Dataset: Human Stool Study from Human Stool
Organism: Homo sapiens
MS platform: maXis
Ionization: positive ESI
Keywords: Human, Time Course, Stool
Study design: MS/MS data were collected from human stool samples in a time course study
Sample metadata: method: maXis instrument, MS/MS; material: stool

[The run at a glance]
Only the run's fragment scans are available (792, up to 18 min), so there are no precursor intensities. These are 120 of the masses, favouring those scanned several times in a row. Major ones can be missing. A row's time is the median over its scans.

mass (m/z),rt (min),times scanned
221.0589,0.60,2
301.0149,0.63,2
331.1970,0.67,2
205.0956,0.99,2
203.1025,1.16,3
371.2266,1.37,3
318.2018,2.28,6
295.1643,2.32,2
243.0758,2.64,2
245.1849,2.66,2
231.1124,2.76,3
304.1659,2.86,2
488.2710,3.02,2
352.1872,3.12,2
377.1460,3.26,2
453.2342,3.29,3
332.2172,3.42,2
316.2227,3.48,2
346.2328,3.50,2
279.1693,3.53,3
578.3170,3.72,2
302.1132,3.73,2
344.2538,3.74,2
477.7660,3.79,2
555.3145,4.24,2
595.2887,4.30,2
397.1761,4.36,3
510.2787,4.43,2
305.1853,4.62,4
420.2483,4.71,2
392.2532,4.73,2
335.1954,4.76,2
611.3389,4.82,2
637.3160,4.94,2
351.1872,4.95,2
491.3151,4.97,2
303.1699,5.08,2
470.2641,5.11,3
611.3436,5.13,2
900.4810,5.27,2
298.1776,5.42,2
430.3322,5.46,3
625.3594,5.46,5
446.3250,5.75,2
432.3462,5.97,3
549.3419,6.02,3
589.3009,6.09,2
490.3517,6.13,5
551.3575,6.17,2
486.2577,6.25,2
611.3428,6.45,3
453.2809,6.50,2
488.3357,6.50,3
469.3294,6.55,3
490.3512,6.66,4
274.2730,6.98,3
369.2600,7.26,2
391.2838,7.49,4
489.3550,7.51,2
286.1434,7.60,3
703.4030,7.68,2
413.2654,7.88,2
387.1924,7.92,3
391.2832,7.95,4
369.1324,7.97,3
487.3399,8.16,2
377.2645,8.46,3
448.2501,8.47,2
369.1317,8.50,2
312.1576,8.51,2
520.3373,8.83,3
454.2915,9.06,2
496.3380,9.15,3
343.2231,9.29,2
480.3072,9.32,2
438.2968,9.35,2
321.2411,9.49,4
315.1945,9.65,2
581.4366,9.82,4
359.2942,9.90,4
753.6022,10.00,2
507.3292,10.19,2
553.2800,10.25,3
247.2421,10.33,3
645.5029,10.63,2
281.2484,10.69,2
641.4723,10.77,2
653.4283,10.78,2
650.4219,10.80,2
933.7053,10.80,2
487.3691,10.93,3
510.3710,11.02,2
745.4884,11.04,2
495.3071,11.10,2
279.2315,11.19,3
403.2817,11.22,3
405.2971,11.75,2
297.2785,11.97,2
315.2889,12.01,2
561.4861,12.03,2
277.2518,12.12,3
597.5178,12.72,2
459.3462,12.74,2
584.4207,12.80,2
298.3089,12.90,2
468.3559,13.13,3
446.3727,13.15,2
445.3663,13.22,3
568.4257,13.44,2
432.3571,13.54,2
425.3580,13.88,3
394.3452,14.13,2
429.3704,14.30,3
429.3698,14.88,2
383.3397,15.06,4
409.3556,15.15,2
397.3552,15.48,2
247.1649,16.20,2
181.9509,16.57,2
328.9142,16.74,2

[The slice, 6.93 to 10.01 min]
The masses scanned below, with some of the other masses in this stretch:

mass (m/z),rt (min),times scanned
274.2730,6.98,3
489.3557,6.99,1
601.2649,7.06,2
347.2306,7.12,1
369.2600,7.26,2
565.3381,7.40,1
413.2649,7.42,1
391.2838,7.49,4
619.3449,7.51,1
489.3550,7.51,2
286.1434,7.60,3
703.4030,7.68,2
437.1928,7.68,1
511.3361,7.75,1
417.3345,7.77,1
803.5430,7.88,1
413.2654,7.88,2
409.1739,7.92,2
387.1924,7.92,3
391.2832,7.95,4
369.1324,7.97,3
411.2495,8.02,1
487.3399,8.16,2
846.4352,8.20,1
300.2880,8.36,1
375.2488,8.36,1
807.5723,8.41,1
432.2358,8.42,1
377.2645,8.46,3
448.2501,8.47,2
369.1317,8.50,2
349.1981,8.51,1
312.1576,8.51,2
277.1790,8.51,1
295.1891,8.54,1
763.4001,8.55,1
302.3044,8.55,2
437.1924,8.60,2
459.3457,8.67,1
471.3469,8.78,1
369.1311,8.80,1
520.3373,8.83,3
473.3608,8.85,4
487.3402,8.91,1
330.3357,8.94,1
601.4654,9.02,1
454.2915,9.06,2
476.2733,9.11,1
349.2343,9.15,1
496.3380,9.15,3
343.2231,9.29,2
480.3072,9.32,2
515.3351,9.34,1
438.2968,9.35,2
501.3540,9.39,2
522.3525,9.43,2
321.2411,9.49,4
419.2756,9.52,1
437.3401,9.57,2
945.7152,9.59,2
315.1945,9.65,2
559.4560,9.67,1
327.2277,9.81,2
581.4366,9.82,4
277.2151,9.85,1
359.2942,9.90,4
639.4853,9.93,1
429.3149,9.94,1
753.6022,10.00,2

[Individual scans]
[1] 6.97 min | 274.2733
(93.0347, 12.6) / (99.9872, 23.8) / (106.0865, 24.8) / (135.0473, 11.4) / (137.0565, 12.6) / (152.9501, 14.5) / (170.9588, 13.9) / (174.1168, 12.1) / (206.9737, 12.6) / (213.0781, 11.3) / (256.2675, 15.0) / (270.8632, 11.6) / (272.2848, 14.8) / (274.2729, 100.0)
The ion is C16H36NO2+. Much of the strong signal is not assigned to this ion.

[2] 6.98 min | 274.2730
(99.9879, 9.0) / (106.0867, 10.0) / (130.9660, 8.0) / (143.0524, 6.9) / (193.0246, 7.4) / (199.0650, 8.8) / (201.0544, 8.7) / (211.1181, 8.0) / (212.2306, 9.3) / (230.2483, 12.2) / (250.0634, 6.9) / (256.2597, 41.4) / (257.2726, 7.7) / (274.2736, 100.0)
The ion is C16H36NO2+.

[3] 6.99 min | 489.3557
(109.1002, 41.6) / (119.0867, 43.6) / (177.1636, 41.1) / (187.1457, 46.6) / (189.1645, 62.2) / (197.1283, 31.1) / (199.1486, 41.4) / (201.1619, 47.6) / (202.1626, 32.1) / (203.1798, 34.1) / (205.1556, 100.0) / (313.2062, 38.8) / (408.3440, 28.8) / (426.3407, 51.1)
The ion is C30H49O5+. Much of the strong signal is not assigned to this ion.

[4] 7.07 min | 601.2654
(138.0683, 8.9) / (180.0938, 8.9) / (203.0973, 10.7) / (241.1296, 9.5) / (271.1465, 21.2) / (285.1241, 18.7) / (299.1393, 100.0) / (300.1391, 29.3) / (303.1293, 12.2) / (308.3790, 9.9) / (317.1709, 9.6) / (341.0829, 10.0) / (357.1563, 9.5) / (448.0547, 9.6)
No confident match or formula.

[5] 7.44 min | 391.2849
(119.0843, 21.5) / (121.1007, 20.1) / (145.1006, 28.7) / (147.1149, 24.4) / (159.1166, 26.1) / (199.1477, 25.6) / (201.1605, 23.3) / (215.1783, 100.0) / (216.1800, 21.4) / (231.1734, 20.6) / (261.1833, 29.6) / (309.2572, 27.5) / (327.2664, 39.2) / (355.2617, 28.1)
C24H39O4+; most likely C24H38O4 as [M+H]+. No structure assigned.

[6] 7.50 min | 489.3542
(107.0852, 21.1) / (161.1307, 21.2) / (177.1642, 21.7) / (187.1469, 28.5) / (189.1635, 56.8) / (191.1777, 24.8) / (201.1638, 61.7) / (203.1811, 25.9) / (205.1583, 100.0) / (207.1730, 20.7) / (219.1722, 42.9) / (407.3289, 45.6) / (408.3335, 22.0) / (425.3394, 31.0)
[M+H]+ of C30H48O5: euscaphic acid, CC1CCC2(C(=O)O)CCC3(C)C(=CCC4C5(C)CC(O)C(O)C(C)(C)C5CCC43C)C2C1(C)O, or an isomer much like it.
Peak formulas, by exact mass:
  425.3394: C29H45O2+ (loss of CH2O2 + H2O)
  407.3289: C29H43O+
  205.1583: C14H21O+
  201.1638: C15H21+
  189.1635: C14H21+
  177.1642: C13H21+
  107.0852: C8H11+
Possible structures for C30H48O5 [M+H]+ (probability):
  euscaphic acid, CC1CCC2(C(=O)O)CCC3(C)C(=CCC4C5(C)CC(O)C(O)C(C)(C)C5CCC43C)C2C1(C)O, p=0.48
  arjunic acid, CC1(C)CCC2(C(=O)O)CCC3(C)C(=CCC4C5(C)CC(O)C(O)C(C)(C)C5CCC43C)C2C1O, p=0.07
  CC(C(=O)O)C1(O)CCC2C3=CCC4C5(C)CC(O)C(O)C(C)(C)C5CCC4(C)C3(C)CCC21C, p=0.04
  CC1(C)CCC2(C(=O)O)CCC3(C)C(=CCC4C5(C)CC(O)C(O)C(C)(C)C5CCC43C)C2(O)C1, p=0.04
  none of these, p=0.37

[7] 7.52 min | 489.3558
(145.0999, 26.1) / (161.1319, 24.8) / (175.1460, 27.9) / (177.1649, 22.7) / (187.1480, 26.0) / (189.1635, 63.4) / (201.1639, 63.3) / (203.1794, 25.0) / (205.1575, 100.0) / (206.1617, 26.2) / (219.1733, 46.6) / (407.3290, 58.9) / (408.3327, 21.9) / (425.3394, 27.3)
The ion is C30H49O5+.
Peak formulas, by exact mass:
  425.3394: C29H45O2+ (loss of CH2O2 + H2O)
  407.3290: C29H43O+
  219.1733: C15H23O+
  203.1794: C15H23+
  201.1639: C15H21+
  189.1635: C14H21+
  187.1480: C14H19+
  161.1319: C12H17+

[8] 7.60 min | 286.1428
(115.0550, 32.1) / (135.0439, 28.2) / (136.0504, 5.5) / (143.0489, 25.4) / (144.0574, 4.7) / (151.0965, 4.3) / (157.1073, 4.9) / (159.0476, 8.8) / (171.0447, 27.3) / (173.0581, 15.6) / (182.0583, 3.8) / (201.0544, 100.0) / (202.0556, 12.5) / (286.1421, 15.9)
The ion is C17H20NO3+.
Peak formulas, by exact mass:
  286.1421: precursor
  201.0544: C12H9O3+ (loss of C5H11N)
  171.0447: C11H7O2+
  143.0489: C10H7O+
  135.0439: C8H7O2+
  115.0550: C9H7+

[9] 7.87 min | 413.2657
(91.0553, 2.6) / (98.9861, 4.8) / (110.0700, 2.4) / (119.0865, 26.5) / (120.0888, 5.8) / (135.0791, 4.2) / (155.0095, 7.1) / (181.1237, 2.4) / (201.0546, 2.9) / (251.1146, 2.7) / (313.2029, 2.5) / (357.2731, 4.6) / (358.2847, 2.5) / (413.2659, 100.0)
Tentative composition C24H38NaO4+. A better scan would help confirm this.
Peak formulas, by exact mass:
  413.2659: precursor
  135.0791: C7H12NaO+
  119.0865: C9H11+

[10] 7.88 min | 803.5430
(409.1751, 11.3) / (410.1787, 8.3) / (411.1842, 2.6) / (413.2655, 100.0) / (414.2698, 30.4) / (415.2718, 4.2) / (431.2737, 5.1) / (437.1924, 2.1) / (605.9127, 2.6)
The ion is C48H76NaO8+.
Peak formulas, by exact mass:
  431.2737: C33H35+
  413.2655: C24H38NaO4+

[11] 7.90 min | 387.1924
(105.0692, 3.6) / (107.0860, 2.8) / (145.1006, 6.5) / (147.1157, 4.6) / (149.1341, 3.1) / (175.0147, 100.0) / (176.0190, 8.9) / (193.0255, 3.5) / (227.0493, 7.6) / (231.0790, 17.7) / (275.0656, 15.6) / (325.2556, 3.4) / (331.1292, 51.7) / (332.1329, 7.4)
Tentative composition C19H32O6P+.
Peak formulas, by exact mass:
  331.1292: C15H24O6P+ (loss of C4H8)
  231.0790: C10H16O4P+
  175.0147: C6H8O4P+
  145.1006: C11H13+
Possible structures for C19H31O6P [M+H]+ (probability):
  CC(C)(C)c1ccc(OP2(=O)OCC(CO)(CO)CO2)c(C(C)(C)C)c1 (in silico), p=0.18
  none of these, p=0.82

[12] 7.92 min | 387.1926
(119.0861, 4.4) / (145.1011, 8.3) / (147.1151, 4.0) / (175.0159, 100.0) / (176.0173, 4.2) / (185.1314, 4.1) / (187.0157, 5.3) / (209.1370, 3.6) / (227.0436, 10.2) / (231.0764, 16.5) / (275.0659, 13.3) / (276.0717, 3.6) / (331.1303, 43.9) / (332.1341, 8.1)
Tentative composition C21H27N2O5+. A better scan would help confirm this. Much of the strong signal is not assigned to this ion.

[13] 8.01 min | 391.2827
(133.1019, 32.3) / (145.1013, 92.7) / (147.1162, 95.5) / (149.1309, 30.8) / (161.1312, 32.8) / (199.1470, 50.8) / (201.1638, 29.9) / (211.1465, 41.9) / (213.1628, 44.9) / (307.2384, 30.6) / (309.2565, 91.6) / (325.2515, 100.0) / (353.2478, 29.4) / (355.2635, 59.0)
[M+H]+ of C24H38O4; best candidate, uncertain: 12-Ketolithocholic acid, CC(CCC(=O)O)C1CCC2C3CCC4CC(O)CCC4(C)C3CC(=O)C12C. Likely class: Steroids and steroid derivatives.
Peak formulas, by exact mass:
  355.2635: C24H35O2+ (loss of 2 H2O)
  325.2515: C23H33O+
  309.2565: C23H33+
  213.1628: C16H21+
  201.1638: C15H21+
  147.1162: C11H15+
  145.1013: C11H13+
  133.1019: C10H13+
Possible structures for C24H38O4 [M+H]+ (probability):
  12-Ketolithocholic acid, CC(CCC(=O)O)C1CCC2C3CCC4CC(O)CCC4(C)C3CC(=O)C12C, p=0.51
  7beta-Hydroxy-12-oxo-5beta-cholan-24-oic Acid, CC(CCC(=O)O)C1CCC2C3C(O)CC4CCCCC4(C)C3CC(=O)C12C, p=0.04
  none of these, p=0.45

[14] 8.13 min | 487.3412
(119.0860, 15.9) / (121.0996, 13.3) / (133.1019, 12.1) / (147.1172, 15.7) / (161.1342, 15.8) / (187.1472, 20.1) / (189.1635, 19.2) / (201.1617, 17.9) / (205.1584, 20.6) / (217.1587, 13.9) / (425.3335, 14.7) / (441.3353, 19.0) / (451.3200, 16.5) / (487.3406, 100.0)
The ion is C30H47O5+.

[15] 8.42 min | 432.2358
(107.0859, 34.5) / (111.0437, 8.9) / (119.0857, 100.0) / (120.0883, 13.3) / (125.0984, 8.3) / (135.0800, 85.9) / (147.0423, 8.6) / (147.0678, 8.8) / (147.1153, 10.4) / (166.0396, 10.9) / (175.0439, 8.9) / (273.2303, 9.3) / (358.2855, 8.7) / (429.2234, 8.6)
Tentative composition C24H34NO6+.
Peak formulas, by exact mass:
  135.0800: C9H11O+
  119.0857: C9H11+
  111.0437: C6H7O2+
  107.0859: C8H11+

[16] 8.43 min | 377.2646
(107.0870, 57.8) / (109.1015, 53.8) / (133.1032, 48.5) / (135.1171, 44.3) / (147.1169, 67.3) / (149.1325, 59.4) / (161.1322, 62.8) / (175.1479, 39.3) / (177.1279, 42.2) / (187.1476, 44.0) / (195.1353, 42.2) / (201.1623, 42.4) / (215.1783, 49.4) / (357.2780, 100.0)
Tentative composition C23H37O4+.

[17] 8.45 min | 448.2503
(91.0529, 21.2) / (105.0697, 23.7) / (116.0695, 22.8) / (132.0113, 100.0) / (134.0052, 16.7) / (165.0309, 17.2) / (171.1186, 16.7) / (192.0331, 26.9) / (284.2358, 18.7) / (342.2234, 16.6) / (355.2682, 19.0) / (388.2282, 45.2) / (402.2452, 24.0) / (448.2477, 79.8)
Losses from the precursor: CH2O2 to 402.2452. Small ions: 105.0697 C8H9+.

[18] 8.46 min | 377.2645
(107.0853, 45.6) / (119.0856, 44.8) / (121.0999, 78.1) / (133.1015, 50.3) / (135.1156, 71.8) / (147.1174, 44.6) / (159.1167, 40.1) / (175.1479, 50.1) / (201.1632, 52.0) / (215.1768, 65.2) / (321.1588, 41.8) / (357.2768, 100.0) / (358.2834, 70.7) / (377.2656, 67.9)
Small ions: 159.1167 C12H15+, 147.1174 C11H15+, 133.1015 C10H13+, 119.0856 C9H11+, 107.0853 C8H11+.

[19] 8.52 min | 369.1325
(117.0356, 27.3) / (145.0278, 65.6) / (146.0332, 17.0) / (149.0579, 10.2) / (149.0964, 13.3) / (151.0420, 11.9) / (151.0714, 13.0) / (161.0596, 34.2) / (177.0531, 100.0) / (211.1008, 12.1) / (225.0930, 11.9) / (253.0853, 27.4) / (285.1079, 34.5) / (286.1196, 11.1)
The ion is C21H21O6+. A better scan would help confirm this.

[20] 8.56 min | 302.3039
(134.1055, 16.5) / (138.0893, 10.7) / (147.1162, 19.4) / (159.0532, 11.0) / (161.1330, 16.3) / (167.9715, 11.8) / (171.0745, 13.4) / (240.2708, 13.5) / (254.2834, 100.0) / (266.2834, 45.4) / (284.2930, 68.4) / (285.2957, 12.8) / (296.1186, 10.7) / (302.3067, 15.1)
The ion is C18H40NO2+.

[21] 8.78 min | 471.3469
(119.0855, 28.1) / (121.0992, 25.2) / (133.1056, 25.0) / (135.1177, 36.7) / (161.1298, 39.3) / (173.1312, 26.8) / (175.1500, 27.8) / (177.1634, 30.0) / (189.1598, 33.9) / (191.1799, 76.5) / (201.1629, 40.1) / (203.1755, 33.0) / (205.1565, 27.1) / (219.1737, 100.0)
C30H47O4+; most likely C30H46O4 as [M+H]+. No structure assigned.

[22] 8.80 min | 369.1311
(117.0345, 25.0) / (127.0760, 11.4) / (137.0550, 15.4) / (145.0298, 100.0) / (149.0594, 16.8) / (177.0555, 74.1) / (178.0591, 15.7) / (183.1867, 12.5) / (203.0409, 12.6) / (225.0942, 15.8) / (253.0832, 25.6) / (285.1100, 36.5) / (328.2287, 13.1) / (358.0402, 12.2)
C21H21O6+; most likely C21H20O6 as [M+H]+. No structure assigned.

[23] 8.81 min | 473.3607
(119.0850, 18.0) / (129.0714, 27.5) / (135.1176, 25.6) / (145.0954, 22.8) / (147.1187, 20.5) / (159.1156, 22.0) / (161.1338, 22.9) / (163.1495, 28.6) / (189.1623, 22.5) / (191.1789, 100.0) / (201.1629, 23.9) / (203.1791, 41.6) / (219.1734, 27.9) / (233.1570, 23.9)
The ion is C30H49O4+.

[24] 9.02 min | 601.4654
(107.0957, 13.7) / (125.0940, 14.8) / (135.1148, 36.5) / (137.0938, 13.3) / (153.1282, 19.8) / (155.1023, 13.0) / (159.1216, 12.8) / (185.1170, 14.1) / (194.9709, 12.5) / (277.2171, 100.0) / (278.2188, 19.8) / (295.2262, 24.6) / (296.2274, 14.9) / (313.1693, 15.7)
Small ions: 153.1282 C10H17O+.

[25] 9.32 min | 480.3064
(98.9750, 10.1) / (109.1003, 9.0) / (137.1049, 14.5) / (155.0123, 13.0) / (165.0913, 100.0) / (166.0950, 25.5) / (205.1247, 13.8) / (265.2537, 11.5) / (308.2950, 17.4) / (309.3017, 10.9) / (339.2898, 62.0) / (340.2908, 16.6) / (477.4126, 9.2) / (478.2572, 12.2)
Lipid: LPE 18:1 (C23H46NO7P, [M+H]+).
Peak formulas, by exact mass:
  339.2898: C21H39O3+
  308.2950: C20H38NO+
  265.2537: C18H33O+
  165.0913: C10H13O2+
  109.1003: C8H13+

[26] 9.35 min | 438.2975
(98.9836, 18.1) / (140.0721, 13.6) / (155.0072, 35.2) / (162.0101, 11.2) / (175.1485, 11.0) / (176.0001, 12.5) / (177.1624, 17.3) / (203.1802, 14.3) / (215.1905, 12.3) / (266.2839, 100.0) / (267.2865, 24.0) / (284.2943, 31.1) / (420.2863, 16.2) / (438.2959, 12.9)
Tentative composition C21H45NO6P+.
Peak formulas, by exact mass:
  438.2959: precursor
  420.2863: C21H43NO5P+ (loss of H2O)
  284.2943: C18H38NO+
  266.2839: C18H36N+
  203.1802: C15H23+
  175.1485: C13H19+
  98.9836: H4O4P+

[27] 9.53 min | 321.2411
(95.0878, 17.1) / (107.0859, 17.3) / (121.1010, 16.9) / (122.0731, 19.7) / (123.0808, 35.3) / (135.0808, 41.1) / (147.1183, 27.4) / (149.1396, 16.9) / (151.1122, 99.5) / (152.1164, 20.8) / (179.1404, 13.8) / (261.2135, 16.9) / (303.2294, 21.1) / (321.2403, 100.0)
Tentative formulas, best first: C20H33O3+, score 0.89. Under C20H33O3+: fragments: 151.1122 C10H15O+, 135.0808 C9H11O+, 123.0808 C8H11O+, 121.1010 C9H13+, 107.0859 C8H11+.

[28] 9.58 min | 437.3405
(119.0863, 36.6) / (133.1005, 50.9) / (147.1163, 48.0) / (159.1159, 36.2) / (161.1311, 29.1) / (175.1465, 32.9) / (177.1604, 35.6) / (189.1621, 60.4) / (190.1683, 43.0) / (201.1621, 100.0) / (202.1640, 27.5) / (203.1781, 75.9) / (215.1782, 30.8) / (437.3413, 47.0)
The ion is C30H45O2+.

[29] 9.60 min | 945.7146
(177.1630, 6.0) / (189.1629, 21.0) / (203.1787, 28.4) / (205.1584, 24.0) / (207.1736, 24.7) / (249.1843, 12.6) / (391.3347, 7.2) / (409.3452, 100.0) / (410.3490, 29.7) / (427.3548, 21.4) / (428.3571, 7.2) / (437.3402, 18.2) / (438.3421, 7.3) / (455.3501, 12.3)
The ion is C60H97O8+.
Peak formulas, by exact mass:
  455.3501: C30H47O3+
  437.3402: C30H45O2+
  427.3548: C29H47O2+
  409.3452: C29H45O+
  391.3347: C29H43+
  249.1843: C16H25O2+
  207.1736: C14H23O+
  205.1584: C14H21O+
  203.1787: C15H23+
  189.1629: C14H21+
  177.1630: C13H21+

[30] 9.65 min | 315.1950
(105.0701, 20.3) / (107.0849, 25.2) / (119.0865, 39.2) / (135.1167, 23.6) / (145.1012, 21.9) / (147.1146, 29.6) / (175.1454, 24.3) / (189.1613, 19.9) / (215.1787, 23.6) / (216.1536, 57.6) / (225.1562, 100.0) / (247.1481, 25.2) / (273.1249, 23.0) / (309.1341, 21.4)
Tentative composition C20H27O3+. Much of the strong signal is not assigned to this ion.

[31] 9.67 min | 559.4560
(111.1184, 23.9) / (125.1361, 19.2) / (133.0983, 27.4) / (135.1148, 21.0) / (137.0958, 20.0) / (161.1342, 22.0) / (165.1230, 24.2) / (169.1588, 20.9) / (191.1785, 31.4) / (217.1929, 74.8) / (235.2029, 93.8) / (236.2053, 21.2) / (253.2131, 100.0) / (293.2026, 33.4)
Small ions: 165.1230 C6H17N2O3+.

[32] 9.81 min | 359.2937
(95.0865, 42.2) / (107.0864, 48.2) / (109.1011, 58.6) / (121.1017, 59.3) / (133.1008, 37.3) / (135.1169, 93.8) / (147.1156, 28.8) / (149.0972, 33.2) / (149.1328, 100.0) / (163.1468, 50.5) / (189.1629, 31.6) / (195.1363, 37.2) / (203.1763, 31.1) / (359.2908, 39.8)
[M+H-H2O]+ of C24H40O3; best candidate, uncertain: Lithocholic acid, CC(CCC(=O)O)C1CCC2C3CCC4CC(O)CCC4(C)C3CCC12C.
Peak formulas, by exact mass:
  359.2908: precursor
  189.1629: C14H21+
  149.1328: C11H17+
  135.1169: C10H15+
  133.1008: C10H13+
  121.1017: C9H13+
  109.1011: C8H13+
  107.0864: C8H11+
  95.0865: C7H11+
Possible structures for C24H40O3 [M+H-H2O]+ (probability):
  Lithocholic acid, CC(CCC(=O)O)C1CCC2C3CCC4CC(O)CCC4(C)C3CCC12C, p=0.58
  CC(CCC(=O)O)C1CCC2C3CCC4CCCC(O)C4(C)C3CCC12C, p=0.04
  7alpha-Hydroxy-5beta-cholan-24-oic Acid, CC(CCC(=O)O)C1CCC2C3C(O)CC4CCCCC4(C)C3CCC12C, p=0.03
  none of these, p=0.35

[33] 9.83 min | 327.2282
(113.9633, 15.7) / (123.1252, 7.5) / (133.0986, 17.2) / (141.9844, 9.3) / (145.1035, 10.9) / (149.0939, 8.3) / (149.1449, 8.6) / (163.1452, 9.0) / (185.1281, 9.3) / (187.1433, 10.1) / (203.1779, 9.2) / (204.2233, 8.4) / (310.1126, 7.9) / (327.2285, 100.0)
Tentative composition C20H32NaO2+.

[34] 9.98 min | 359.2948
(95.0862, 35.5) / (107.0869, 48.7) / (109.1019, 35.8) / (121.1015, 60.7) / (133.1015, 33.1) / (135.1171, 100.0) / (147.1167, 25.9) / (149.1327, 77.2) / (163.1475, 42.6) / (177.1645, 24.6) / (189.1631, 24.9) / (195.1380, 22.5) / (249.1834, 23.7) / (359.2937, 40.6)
[M+H-H2O]+ of C24H40O3; a weak lead is Lithocholic acid, CC(CCC(=O)O)C1CCC2C3CCC4CC(O)CCC4(C)C3CCC12C or something close to it.
Peak formulas, by exact mass:
  359.2937: precursor
  195.1380: C12H19O2+
  189.1631: C14H21+
  177.1645: C13H21+
  163.1475: C12H19+
  149.1327: C11H17+
  147.1167: C11H15+
  135.1171: C10H15+
  133.1015: C10H13+
  121.1015: C9H13+
  109.1019: C8H13+
  95.0862: C7H11+
Possible structures for C24H40O3 [M+H-H2O]+ (probability):
  Lithocholic acid, CC(CCC(=O)O)C1CCC2C3CCC4CC(O)CCC4(C)C3CCC12C, p=0.48
  CC(CCC(=O)O)C1CCC2C3CCC4CCCC(O)C4(C)C3CCC12C, p=0.04
  CC(CCC1CCC2C3CCC4CC(O)CCC4(C)C3CCC12C)C(=O)O, p=0.03
  none of these, p=0.45

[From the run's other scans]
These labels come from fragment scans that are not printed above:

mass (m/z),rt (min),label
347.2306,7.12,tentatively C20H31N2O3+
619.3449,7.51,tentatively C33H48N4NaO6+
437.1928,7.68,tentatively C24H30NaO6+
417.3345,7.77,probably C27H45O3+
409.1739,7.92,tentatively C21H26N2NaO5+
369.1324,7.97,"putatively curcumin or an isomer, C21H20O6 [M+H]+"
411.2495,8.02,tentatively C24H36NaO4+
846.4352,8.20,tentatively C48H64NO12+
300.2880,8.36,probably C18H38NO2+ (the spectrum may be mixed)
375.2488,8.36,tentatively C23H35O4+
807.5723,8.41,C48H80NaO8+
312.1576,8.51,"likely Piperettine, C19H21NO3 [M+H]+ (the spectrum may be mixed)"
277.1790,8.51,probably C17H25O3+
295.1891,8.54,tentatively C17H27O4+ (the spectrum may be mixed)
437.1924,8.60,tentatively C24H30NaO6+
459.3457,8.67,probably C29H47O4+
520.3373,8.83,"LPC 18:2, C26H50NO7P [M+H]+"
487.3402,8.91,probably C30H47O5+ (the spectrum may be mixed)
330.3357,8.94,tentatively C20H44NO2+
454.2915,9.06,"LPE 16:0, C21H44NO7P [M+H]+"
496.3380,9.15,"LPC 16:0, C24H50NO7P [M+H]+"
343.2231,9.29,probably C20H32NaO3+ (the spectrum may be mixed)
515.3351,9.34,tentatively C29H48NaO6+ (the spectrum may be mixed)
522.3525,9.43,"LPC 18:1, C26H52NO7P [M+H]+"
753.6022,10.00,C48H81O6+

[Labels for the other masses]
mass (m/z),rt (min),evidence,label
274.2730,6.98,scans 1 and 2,probably C16H36NO2+ (the spectrum may be mixed)
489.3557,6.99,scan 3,probably C30H49O5+ (the spectrum may be mixed)
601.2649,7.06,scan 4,not assigned
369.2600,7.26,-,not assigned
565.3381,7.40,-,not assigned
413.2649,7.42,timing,probably [M+Na]+ of the molecule that gives 391.2838 (C24H38O4)
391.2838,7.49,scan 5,probably C24H38O4 [M+H]+
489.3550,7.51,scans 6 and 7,"euscaphic acid or an isomer, C30H48O5 [M+H]+"
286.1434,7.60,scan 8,C17H20NO3+
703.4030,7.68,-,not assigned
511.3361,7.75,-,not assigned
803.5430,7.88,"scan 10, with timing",probably [2M+Na]+ of the molecule that gives 391.2832 (tentatively 12-Ketolithocholic acid)
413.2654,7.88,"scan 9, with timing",probably [M+Na]+ of the molecule that gives 391.2832 (tentatively 12-Ketolithocholic acid)
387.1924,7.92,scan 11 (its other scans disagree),tentatively C19H32O6P+
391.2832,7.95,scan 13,"tentatively 12-Ketolithocholic acid, C24H38O4 [M+H]+"
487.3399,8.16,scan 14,probably C30H47O5+
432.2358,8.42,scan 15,tentatively C24H34NO6+
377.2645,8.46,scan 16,tentatively C23H37O4+
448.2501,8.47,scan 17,not assigned
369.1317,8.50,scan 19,probably C21H21O6+
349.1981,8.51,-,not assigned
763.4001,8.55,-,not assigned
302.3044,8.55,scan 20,probably C18H40NO2+
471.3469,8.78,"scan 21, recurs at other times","probably C30H46O4 [M+H]+ (perhaps background, or a peak's tail)"
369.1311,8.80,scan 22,probably C21H20O6 [M+H]+
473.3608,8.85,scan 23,probably C30H49O4+
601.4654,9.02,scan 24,not assigned
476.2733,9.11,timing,probably [M+Na]+ of the molecule that gives 454.2915 (LPE 16:0)
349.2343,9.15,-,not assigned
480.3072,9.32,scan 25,"LPE 18:1, C23H46NO7P [M+H]+"
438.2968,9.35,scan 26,tentatively C21H45NO6P+
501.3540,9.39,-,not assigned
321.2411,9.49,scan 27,not assigned
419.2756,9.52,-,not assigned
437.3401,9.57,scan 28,probably C30H45O2+
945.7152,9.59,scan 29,C60H97O8+
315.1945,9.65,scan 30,tentatively C20H27O3+ (the spectrum may be mixed)
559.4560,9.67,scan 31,not assigned
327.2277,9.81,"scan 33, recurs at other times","tentatively C20H32NaO2+ (perhaps background, or a peak's tail)"
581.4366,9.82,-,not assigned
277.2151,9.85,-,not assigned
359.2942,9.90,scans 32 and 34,"tentatively Lithocholic acid, C24H40O3 [M+H-H2O]+"
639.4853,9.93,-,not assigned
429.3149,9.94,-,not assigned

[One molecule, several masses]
- At 7.49 min, 2 masses probably come from one molecule, C24H38O4: 391.2838 [M+H]+ and 413.2649 [M+Na]+.
- At 7.95 min, 3 masses probably come from one molecule, tentatively 12-Ketolithocholic acid (C24H38O4): 391.2832 [M+H]+, 413.2654 [M+Na]+ and 803.5430 [2M+Na]+.
- At 9.06 min, 2 masses probably come from one molecule, LPE 16:0 (C21H44NO7P): 454.2915 [M+H]+ and 476.2733 [M+Na]+.